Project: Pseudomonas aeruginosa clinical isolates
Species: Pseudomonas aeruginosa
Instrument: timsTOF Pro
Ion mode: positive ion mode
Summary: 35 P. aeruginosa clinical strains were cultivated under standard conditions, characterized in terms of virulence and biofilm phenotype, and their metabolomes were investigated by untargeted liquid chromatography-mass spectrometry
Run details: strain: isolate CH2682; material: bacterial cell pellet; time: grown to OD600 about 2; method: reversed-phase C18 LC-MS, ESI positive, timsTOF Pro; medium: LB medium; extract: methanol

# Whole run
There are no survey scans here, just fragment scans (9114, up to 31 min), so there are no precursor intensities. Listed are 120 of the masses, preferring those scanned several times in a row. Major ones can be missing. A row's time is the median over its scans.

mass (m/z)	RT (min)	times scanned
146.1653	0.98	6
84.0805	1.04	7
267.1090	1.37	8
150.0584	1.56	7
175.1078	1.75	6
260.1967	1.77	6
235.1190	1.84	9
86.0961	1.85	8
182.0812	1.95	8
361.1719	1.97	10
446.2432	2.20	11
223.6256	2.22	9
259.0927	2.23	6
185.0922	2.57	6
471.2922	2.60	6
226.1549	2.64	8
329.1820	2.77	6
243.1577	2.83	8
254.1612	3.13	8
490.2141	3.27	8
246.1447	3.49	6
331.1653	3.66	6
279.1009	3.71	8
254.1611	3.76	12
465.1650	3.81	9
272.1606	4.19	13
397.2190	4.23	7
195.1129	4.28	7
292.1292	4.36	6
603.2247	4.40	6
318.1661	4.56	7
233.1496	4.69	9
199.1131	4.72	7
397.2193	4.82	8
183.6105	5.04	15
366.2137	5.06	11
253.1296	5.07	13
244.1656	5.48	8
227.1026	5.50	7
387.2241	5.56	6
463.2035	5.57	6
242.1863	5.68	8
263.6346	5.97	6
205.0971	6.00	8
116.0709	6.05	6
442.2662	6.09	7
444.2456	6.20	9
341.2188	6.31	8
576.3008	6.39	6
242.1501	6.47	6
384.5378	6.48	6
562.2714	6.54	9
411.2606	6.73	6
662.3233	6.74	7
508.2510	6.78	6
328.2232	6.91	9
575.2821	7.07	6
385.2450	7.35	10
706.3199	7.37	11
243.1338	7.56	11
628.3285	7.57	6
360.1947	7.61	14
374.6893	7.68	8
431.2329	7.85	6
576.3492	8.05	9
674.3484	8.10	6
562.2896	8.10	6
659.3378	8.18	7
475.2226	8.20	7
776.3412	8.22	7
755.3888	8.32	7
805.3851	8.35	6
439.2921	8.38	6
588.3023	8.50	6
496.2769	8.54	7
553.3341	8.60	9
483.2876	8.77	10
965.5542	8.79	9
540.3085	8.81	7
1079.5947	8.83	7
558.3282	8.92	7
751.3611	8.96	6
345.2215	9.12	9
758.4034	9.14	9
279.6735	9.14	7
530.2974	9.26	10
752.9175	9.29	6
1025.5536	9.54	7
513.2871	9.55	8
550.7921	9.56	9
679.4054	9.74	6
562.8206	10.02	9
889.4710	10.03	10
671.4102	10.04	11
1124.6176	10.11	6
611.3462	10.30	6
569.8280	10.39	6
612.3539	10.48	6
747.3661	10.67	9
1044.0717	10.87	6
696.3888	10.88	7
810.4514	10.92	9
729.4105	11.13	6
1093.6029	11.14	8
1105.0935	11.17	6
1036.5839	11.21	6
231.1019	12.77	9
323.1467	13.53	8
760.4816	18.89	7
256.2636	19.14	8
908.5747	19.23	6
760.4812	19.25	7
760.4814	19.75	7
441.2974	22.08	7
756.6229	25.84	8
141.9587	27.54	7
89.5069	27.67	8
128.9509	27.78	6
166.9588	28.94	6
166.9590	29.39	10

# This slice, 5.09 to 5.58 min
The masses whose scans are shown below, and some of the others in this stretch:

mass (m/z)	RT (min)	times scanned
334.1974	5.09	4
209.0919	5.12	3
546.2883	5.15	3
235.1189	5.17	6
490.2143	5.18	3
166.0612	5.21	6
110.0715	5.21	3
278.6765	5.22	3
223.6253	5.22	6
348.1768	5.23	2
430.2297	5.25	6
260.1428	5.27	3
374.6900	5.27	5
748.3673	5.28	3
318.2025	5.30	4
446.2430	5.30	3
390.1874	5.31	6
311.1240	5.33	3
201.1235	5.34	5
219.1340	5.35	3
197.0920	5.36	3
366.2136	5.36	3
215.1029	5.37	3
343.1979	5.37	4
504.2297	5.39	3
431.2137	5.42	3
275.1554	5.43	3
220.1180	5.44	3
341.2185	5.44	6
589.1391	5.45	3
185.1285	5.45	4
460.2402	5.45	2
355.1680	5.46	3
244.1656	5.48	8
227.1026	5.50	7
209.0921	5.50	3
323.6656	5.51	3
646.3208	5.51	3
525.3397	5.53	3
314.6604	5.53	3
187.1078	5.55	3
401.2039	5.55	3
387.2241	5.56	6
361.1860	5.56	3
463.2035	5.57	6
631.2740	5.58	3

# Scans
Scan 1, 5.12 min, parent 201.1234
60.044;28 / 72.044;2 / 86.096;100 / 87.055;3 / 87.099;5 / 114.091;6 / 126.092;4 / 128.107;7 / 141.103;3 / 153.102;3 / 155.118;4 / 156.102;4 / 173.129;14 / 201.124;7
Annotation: Level 3: related to the [M+H]+ ion of Ser-Ile, CCC(C)C(NC(=O)C(N)CO)C(=O)O, with -H2O (-18.0106 Da). Ion formula C9H17N2O3+. The link is tentative.
Peak formulas, by exact mass: 201.124 precursor; 173.129 C8H17N2O2+ (CO lost); 155.118 C8H15N2O+ (CH2O2 lost); 128.107 C7H14NO+ (C2H3NO2 lost); 126.092 C7H12NO+ (C2H5NO2 lost); 114.091 C6H12NO+ (C3H5NO2 lost); 87.055 C3H7N2O+ (C6H10O2 lost); 86.096 C5H12N+ (C4H5NO3 lost); 60.044 C2H6NO+ (C7H11NO2 lost)

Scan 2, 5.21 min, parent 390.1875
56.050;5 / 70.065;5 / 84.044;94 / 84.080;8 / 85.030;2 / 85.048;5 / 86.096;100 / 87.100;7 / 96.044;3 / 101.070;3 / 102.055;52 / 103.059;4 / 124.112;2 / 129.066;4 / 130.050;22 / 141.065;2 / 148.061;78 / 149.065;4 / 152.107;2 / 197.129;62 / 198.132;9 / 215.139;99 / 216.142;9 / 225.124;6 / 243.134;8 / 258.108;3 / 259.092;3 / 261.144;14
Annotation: [M+H]+ of C16H27N3O8; a weak lead is Glu-Leu-Glu, CC(C)CC(NC(=O)C(N)CCC(=O)O)C(=O)NC(CCC(=O)O)C(=O)O or something close to it. Estimated probability 0.63. Class: Polypeptides.
Peak formulas, by exact mass: 261.144 C11H21N2O5+ (C5H7NO3 lost); 243.134 C11H19N2O4+ (C5H9NO4 lost); 225.124 C11H17N2O3+ (C5H11NO5 lost); 215.139 C10H19N2O3+ (C6H9NO5 lost); 197.129 C10H17N2O2+ (C6H11NO6 lost); 148.061 C5H10NO4+; 130.050 C5H8NO3+; 102.055 C4H8NO2+; 86.096 C5H12N+; 84.080 C5H10N+; 84.044 C4H6NO+; 70.065 C4H8N+; 56.050 C3H6N+

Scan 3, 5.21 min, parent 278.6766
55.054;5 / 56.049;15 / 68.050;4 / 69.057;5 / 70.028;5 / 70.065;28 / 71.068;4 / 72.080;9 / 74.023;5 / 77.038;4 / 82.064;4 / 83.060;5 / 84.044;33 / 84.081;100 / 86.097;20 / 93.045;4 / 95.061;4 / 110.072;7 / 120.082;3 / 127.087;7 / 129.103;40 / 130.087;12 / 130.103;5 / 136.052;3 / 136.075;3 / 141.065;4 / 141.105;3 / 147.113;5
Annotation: By mass alone: 72.080 C4H10N+, 70.065 C4H8N+, 56.049 C3H6N+, 55.054 C4H7+. Commonly read as 70.065 (proline immonium), though other structures fit.

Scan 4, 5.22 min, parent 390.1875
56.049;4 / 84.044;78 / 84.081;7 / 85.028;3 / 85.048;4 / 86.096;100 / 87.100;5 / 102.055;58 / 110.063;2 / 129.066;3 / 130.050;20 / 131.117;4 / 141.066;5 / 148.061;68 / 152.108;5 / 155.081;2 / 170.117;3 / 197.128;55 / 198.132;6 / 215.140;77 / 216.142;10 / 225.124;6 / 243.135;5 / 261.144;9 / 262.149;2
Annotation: [M+H]+ of C16H27N3O8; a weak lead is Glu-Leu-Glu, CC(C)CC(NC(=O)C(N)CCC(=O)O)C(=O)NC(CCC(=O)O)C(=O)O or something close to it. Estimated probability 0.63.
Peak formulas, by exact mass: 261.144 C11H21N2O5+ (C5H7NO3 lost); 243.135 C11H19N2O4+ (C5H9NO4 lost); 225.124 C11H17N2O3+ (C5H11NO5 lost); 215.140 C10H19N2O3+ (C6H9NO5 lost); 197.128 C10H17N2O2+ (C6H11NO6 lost); 152.108 C9H14NO+; 148.061 C5H10NO4+; 141.066 C6H9N2O2+; 130.050 C5H8NO3+; 102.055 C4H8NO2+; 86.096 C5H12N+; 84.081 C5H10N+; 84.044 C4H6NO+; 56.049 C3H6N+

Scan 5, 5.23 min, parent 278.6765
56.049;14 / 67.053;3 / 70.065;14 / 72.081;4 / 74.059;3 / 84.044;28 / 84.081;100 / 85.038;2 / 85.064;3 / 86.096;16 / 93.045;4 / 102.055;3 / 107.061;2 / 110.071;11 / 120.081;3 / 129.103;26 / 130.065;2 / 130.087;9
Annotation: By mass alone: 70.065 C4H8N+, 56.049 C3H6N+.

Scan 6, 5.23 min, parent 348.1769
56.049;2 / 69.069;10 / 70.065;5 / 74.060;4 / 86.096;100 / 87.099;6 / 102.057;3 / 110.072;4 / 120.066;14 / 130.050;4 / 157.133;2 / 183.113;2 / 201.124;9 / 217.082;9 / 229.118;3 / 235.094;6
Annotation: [M+H]+ of C14H25N3O7; a weak lead is Ile-Asp-Thr, CCC(C)C(N)C(=O)NC(CC(=O)O)C(=O)NC(C(=O)O)C(C)O or something close to it. Estimated probability 0.52.
Candidates for C14H25N3O7 [M+H]+, with the chance of each: Ile-Asp-Thr, CCC(C)C(N)C(=O)NC(CC(=O)O)C(=O)NC(C(=O)O)C(C)O, p=0.35; Leu-Asp-Thr, CC(C)CC(N)C(=O)NC(CC(=O)O)C(=O)NC(C(=O)O)C(C)O, p=0.05; not listed, p=0.60
Peak formulas, by exact mass: 217.082 C8H13N2O5+ (C6H13NO2 lost); 201.124 C9H17N2O3+ (C5H9NO4 lost); 130.050 C5H8NO3+; 120.066 C4H10NO3+; 86.096 C5H12N+; 70.065 C4H8N+; 69.069 C5H9+

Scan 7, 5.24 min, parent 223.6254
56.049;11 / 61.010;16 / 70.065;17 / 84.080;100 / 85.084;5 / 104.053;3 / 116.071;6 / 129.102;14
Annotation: Unknown.

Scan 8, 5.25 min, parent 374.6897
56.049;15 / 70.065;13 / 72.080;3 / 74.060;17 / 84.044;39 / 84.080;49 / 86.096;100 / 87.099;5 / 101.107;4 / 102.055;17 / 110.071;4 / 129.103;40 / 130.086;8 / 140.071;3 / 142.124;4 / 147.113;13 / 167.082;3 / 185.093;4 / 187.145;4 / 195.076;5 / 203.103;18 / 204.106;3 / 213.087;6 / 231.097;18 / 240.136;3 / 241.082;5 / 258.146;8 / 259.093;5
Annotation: By mass alone: 147.113 C6H15N2O2+, 130.086 C6H12NO2+, 129.103 C6H13N2O+, 102.055 C4H8NO2+, 86.096 C5H12N+, 84.080 C5H10N+, 84.044 C4H6NO+, 74.060 C3H8NO+, 70.065 C4H8N+, 56.049 C3H6N+. Commonly read as 86.096 (leucine or isoleucine immonium), 84.080 (lysine or pipecolate immonium), 84.044 (glutamate or glutamine fragment), though other structures fit.

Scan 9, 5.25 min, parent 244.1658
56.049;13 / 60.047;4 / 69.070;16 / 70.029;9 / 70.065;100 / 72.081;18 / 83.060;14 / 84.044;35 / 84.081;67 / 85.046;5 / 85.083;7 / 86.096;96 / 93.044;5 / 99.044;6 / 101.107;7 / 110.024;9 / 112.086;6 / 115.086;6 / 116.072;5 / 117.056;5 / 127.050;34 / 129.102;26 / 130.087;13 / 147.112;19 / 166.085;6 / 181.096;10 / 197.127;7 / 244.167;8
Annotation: C11H22N3O3+; most likely C11H21N3O3 as [M+H]+. No structure assigned. Estimated probability 0.87.
Peak formulas, by exact mass: 244.167 precursor; 181.096 C9H13N2O2+; 147.112 C6H15N2O2+ (C5H7NO lost); 130.087 C6H12NO2+ (C5H10N2O lost); 129.102 C6H13N2O+ (C5H9NO2 lost); 127.050 C5H7N2O2+ (C6H15NO lost); 117.056 C5H9O3+ (C6H13N3 lost); 115.086 C5H11N2O+ (C6H11NO2 lost); 110.024 C5H4NO2+; 101.107 C5H13N2+ (C6H9NO3 lost); 99.044 C5H7O2+ (C6H15N3O lost); 93.044 C5H5N2+; 86.096 C5H12N+ (C6H10N2O3 lost); 84.081 C5H10N+ (C6H12N2O3 lost); 84.044 C4H6NO+ (C7H16N2O2 lost); 83.060 C4H7N2+ (C7H15NO3 lost); 72.081 C4H10N+ (C7H12N2O3 lost); 70.065 C4H8N+ (C7H14N2O3 lost); 70.029 C3H4NO+ (C8H18N2O2 lost); 69.070 C5H9+ (C6H13N3O3 lost); 56.049 C3H6N+ (C8H16N2O3 lost)

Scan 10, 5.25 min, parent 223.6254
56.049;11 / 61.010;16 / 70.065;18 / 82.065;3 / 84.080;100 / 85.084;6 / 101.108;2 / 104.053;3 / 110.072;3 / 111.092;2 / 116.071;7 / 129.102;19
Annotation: No confident match or formula.

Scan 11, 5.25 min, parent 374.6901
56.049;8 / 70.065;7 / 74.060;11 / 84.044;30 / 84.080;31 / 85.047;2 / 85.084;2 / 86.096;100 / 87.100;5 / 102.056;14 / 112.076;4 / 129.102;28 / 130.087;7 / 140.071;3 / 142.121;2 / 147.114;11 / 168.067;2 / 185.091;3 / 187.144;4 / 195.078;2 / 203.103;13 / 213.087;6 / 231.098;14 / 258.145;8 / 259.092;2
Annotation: By mass alone: 130.087 C6H12NO2+, 129.102 C6H13N2O+, 86.096 C5H12N+, 84.080 C5H10N+, 84.044 C4H6NO+, 74.060 C3H8NO+, 70.065 C4H8N+, 56.049 C3H6N+. Commonly read as 86.096 (leucine or isoleucine immonium), 84.080 (lysine or pipecolate immonium), 84.044 (glutamate or glutamine fragment), though other structures fit.

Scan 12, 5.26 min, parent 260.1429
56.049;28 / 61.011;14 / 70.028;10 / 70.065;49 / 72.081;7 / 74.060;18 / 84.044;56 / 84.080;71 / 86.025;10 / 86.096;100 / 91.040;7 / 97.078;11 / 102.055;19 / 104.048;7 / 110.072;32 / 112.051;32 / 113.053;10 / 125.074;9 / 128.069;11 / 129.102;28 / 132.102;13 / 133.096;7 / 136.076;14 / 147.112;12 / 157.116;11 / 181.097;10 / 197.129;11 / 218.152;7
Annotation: Tentative composition C11H22N3O2S+. A better scan would help confirm this. Estimated probability 0.78.
Peak formulas, by exact mass: 197.129 C10H17N2O2+ (CH5NS lost); 181.097 C9H13N2O2+; 136.076 C8H10NO+; 132.102 C6H14NO2+ (C5H8N2S lost); 129.102 C6H13N2O+ (C5H9NOS lost); 112.051 C4H6N3O+ (C7H16OS lost); 110.072 C5H8N3+ (C6H14O2S lost); 102.055 C4H8NO2+ (C7H14N2S lost); 86.096 C5H12N+ (C6H10N2O2S lost); 84.080 C5H10N+ (C6H12N2O2S lost); 84.044 C4H6NO+ (C7H16N2OS lost); 74.060 C3H8NO+ (C8H14N2OS lost); 72.081 C4H10N+ (C7H12N2O2S lost); 70.065 C4H8N+ (C7H14N2O2S lost); 61.011 C2H5S+ (C9H17N3O2 lost); 56.049 C3H6N+

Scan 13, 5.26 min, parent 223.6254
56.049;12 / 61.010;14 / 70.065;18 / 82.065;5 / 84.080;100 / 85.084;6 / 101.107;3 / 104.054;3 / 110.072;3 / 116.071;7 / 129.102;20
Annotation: Unknown.

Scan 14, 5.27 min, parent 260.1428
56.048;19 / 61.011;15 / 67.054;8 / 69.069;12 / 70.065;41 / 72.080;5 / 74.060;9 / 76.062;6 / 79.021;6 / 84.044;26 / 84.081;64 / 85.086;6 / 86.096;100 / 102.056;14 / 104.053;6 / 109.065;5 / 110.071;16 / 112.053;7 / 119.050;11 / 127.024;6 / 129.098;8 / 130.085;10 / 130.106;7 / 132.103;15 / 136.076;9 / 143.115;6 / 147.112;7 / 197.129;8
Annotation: Tentative composition C11H22N3O2S+. A better scan would help confirm this. Estimated probability 0.78.
Peak formulas, by exact mass: 197.129 C10H17N2O2+ (CH5NS lost); 147.112 C6H15N2O2+ (C5H7NS lost); 136.076 C8H10NO+; 132.103 C6H14NO2+ (C5H8N2S lost); 119.050 C8H7O+; 110.071 C5H8N3+ (C6H14O2S lost); 109.065 C7H9O+ (C4H13N3OS lost); 104.053 C4H10NS+ (C7H12N2O2 lost); 86.096 C5H12N+ (C6H10N2O2S lost); 84.081 C5H10N+ (C6H12N2O2S lost); 84.044 C4H6NO+ (C7H16N2OS lost); 79.021 C2H7OS+ (C9H15N3O lost); 74.060 C3H8NO+ (C8H14N2OS lost); 72.080 C4H10N+ (C7H12N2O2S lost); 70.065 C4H8N+ (C7H14N2O2S lost); 69.069 C5H9+ (C6H13N3O2S lost); 67.054 C5H7+ (C6H15N3O2S lost); 61.011 C2H5S+ (C9H17N3O2 lost)

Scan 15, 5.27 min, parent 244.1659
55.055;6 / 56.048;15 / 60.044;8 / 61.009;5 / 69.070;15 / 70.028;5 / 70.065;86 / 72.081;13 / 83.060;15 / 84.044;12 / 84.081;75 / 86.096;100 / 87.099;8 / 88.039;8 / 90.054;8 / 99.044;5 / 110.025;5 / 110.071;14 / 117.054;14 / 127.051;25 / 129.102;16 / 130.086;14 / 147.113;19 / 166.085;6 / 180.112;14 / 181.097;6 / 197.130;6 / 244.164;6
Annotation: C11H22N3O3+; most likely C11H21N3O3 as [M+H]+. No structure assigned. Estimated probability 0.87. Class: Carboxylic acids and derivatives.
Peak formulas, by exact mass: 244.164 precursor; 181.097 C9H13N2O2+; 180.112 C9H14N3O+; 147.113 C6H15N2O2+ (C5H7NO lost); 130.086 C6H12NO2+ (C5H10N2O lost); 129.102 C6H13N2O+ (C5H9NO2 lost); 127.051 C5H7N2O2+ (C6H15NO lost); 117.054 C5H9O3+ (C6H13N3 lost); 110.071 C5H8N3+ (C6H14O3 lost); 110.025 C5H4NO2+; 99.044 C5H7O2+ (C6H15N3O lost); 90.054 C3H8NO2+ (C8H14N2O lost); 88.039 C3H6NO2+ (C8H16N2O lost); 86.096 C5H12N+ (C6H10N2O3 lost); 84.081 C5H10N+ (C6H12N2O3 lost); 84.044 C4H6NO+ (C7H16N2O2 lost); 83.060 C4H7N2+ (C7H15NO3 lost); 72.081 C4H10N+ (C7H12N2O3 lost); 70.065 C4H8N+ (C7H14N2O3 lost); 70.028 C3H4NO+ (C8H18N2O2 lost); 69.070 C5H9+ (C6H13N3O3 lost); 60.044 C2H6NO+ (C9H16N2O2 lost); 55.055 C4H7+ (C7H15N3O3 lost)

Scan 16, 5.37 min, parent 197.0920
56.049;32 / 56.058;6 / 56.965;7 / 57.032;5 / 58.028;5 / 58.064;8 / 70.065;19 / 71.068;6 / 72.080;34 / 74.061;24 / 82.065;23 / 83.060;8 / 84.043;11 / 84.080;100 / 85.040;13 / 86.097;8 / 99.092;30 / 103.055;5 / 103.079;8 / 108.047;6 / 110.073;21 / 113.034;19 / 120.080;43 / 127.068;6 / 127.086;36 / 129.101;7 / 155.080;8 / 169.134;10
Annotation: The ion is C9H13N2O3+. Estimated probability 0.99.
Peak formulas, by exact mass: 127.086 C6H11N2O+ (C3H2O2 lost); 120.080 C8H10N+ (CH3NO3 lost); 113.034 C4H5N2O2+ (C5H8O lost); 103.055 C8H7+ (CH6N2O3 lost); 99.092 C5H11N2+ (C4H2O3 lost); 85.040 C3H5N2O+ (C6H8O2 lost); 84.080 C5H10N+ (C4H3NO3 lost); 83.060 C4H7N2+ (C5H6O3 lost); 82.065 C5H8N+ (C4H5NO3 lost); 74.061 C3H8NO+ (C6H5NO2 lost); 72.080 C4H10N+ (C5H3NO3 lost); 70.065 C4H8N+ (C5H5NO3 lost); 58.028 C2H4NO+ (C7H9NO2 lost); 56.049 C3H6N+ (C6H7NO3 lost)

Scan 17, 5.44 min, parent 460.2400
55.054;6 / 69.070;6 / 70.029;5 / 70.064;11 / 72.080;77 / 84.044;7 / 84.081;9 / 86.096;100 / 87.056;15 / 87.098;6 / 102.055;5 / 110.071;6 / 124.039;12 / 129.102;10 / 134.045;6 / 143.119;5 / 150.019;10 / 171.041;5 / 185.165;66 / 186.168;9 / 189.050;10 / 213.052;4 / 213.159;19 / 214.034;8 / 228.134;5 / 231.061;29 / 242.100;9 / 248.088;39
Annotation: The ion is C19H34N5O8+. Estimated probability 1.00. Class: Polypeptides.
Peak formulas, by exact mass: 248.088 C8H14N3O6+; 231.061 C8H11N2O6+; 228.134 C10H18N3O3+; 213.159 C11H21N2O2+; 213.052 C8H9N2O5+; 189.050 C6H9N2O5+; 185.165 C10H21N2O+; 171.041 C6H7N2O4+; 150.019 C7H4NO3+; 143.119 C7H15N2O+; 134.045 C4H8NO4+; 129.102 C6H13N2O+; 124.039 C6H6NO2+; 110.071 C5H8N3+; 102.055 C4H8NO2+; 87.056 C3H7N2O+; 86.096 C5H12N+; 84.081 C5H10N+; 84.044 C4H6NO+; 72.080 C4H10N+; 70.029 C3H4NO+; 69.070 C5H9+; 55.054 C4H7+

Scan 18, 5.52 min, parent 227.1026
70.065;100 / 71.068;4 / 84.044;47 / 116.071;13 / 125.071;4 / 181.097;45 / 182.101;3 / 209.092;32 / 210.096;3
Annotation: The ion is C10H15N2O4+. Estimated probability 1.00. Class: Carboxylic acids and derivatives.
Peak formulas, by exact mass: 209.092 C10H13N2O3+ (H2O lost); 181.097 C9H13N2O2+ (CH2O2 lost); 116.071 C5H10NO2+ (C5H5NO2 lost); 84.044 C4H6NO+ (C6H9NO3 lost); 70.065 C4H8N+ (C6H7NO4 lost)

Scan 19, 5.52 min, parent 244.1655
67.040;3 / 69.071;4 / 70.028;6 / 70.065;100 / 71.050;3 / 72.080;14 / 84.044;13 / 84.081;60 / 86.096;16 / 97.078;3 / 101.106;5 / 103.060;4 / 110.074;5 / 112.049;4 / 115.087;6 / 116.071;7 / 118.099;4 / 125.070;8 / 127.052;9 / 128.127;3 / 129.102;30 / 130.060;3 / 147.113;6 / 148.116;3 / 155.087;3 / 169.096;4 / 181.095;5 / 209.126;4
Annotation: The ion is C11H22N3O3+. May be an in-source fragment. Estimated probability 0.99.
Peak formulas, by exact mass: 147.113 C6H15N2O2+ (C5H7NO lost); 129.102 C6H13N2O+ (C5H9NO2 lost); 125.070 C6H9N2O+ (C5H13NO2 lost); 116.071 C5H10NO2+ (C6H12N2O lost); 115.087 C5H11N2O+ (C6H11NO2 lost); 86.096 C5H12N+ (C6H10N2O3 lost); 84.081 C5H10N+ (C6H12N2O3 lost); 84.044 C4H6NO+ (C7H16N2O2 lost); 72.080 C4H10N+ (C7H12N2O3 lost); 70.065 C4H8N+ (C7H14N2O3 lost); 70.028 C3H4NO+ (C8H18N2O2 lost); 69.071 C5H9+ (C6H13N3O3 lost)

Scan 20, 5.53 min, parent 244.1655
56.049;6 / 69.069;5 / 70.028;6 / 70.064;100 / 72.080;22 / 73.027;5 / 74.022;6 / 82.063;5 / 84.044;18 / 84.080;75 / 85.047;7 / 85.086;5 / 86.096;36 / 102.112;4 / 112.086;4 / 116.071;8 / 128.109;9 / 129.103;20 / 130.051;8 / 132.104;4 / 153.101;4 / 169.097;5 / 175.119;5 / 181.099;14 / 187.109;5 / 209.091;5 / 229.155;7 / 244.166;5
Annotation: The ion is C11H22N3O3+. May be an in-source fragment. Estimated probability 0.94.
Peak formulas, by exact mass: 244.166 precursor; 169.097 C8H13N2O2+ (C3H9NO lost); 130.051 C5H8NO3+ (C6H14N2 lost); 129.103 C6H13N2O+ (C5H9NO2 lost); 116.071 C5H10NO2+ (C6H12N2O lost); 112.086 C5H10N3+ (C6H12O3 lost); 86.096 C5H12N+ (C6H10N2O3 lost); 84.080 C5H10N+ (C6H12N2O3 lost); 84.044 C4H6NO+ (C7H16N2O2 lost); 72.080 C4H10N+ (C7H12N2O3 lost); 70.064 C4H8N+ (C7H14N2O3 lost); 70.028 C3H4NO+ (C8H18N2O2 lost); 56.049 C3H6N+ (C8H16N2O3 lost)

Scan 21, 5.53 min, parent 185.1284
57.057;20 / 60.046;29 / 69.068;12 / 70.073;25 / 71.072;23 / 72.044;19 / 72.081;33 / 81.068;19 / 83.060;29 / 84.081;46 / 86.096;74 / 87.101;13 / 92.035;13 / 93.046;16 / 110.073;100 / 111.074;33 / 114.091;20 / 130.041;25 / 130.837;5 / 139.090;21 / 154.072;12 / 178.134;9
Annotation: The ion is C9H17N2O2+. Estimated probability 0.94.
Peak formulas, by exact mass: 114.091 C6H12NO+ (C3H5NO lost); 86.096 C5H12N+ (C4H5NO2 lost); 84.081 C5H10N+ (C4H7NO2 lost); 83.060 C4H7N2+ (C5H10O2 lost); 72.081 C4H10N+ (C5H7NO2 lost); 72.044 C3H6NO+ (C6H11NO lost)

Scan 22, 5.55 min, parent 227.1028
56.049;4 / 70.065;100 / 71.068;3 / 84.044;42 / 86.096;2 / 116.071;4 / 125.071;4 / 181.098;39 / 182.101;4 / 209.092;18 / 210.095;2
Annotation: The ion is C10H15N2O4+. Estimated probability 1.00.
Peak formulas, by exact mass: 209.092 C10H13N2O3+ (H2O lost); 181.098 C9H13N2O2+ (CH2O2 lost); 125.071 C6H9N2O+ (C4H6O3 lost); 116.071 C5H10NO2+ (C5H5NO2 lost); 84.044 C4H6NO+ (C6H9NO3 lost); 70.065 C4H8N+ (C6H7NO4 lost)

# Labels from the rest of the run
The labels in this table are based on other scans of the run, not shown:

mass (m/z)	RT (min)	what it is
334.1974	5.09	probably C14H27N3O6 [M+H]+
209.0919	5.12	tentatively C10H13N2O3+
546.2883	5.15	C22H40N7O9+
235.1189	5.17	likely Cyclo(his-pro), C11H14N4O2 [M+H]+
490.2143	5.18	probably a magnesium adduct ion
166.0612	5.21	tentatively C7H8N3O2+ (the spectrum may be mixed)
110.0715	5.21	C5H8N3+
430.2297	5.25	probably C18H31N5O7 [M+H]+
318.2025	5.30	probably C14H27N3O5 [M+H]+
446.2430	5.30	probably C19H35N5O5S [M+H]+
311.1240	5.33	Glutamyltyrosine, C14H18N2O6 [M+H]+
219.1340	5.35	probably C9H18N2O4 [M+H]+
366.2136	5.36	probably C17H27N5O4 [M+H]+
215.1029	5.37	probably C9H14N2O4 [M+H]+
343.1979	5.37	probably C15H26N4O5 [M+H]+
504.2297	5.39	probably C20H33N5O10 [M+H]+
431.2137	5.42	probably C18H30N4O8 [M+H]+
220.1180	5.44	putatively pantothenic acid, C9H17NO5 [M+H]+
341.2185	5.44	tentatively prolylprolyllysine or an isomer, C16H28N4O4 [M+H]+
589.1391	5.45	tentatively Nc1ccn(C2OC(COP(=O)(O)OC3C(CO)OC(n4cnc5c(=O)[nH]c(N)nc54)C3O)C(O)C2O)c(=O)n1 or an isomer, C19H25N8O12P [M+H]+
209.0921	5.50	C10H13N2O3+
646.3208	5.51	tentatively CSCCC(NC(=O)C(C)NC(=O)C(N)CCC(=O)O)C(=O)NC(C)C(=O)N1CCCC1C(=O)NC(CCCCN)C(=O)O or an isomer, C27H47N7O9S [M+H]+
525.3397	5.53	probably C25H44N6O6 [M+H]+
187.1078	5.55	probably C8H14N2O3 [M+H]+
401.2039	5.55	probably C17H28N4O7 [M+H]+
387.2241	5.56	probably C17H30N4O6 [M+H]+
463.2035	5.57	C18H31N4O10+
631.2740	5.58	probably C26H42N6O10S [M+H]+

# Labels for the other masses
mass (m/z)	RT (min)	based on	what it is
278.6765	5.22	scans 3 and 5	unknown
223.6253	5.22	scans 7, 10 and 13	unknown
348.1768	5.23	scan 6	tentatively Ile-Asp-Thr or an isomer, C14H25N3O7 [M+H]+
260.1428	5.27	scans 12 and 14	tentatively C11H22N3O2S+
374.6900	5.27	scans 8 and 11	unknown
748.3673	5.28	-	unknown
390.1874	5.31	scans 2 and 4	tentatively Glu-Leu-Glu or an isomer, C16H27N3O8 [M+H]+
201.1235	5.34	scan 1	C9H17N2O3+
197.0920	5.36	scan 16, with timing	probably [M+H-H2O]+ of the molecule that gives 215.1029 (C9H14N2O4)
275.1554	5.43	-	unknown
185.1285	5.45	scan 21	C9H17N2O2+
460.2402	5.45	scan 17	C19H34N5O8+
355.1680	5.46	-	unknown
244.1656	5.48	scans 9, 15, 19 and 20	probably C11H21N3O3 [M+H]+
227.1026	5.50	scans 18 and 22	C10H15N2O4+
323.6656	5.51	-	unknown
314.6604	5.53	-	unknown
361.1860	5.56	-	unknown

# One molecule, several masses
- At 5.37 min, 2 masses probably come from one molecule, C9H14N2O4: 215.1029 [M+H]+ and 197.0920 [M+H-H2O]+.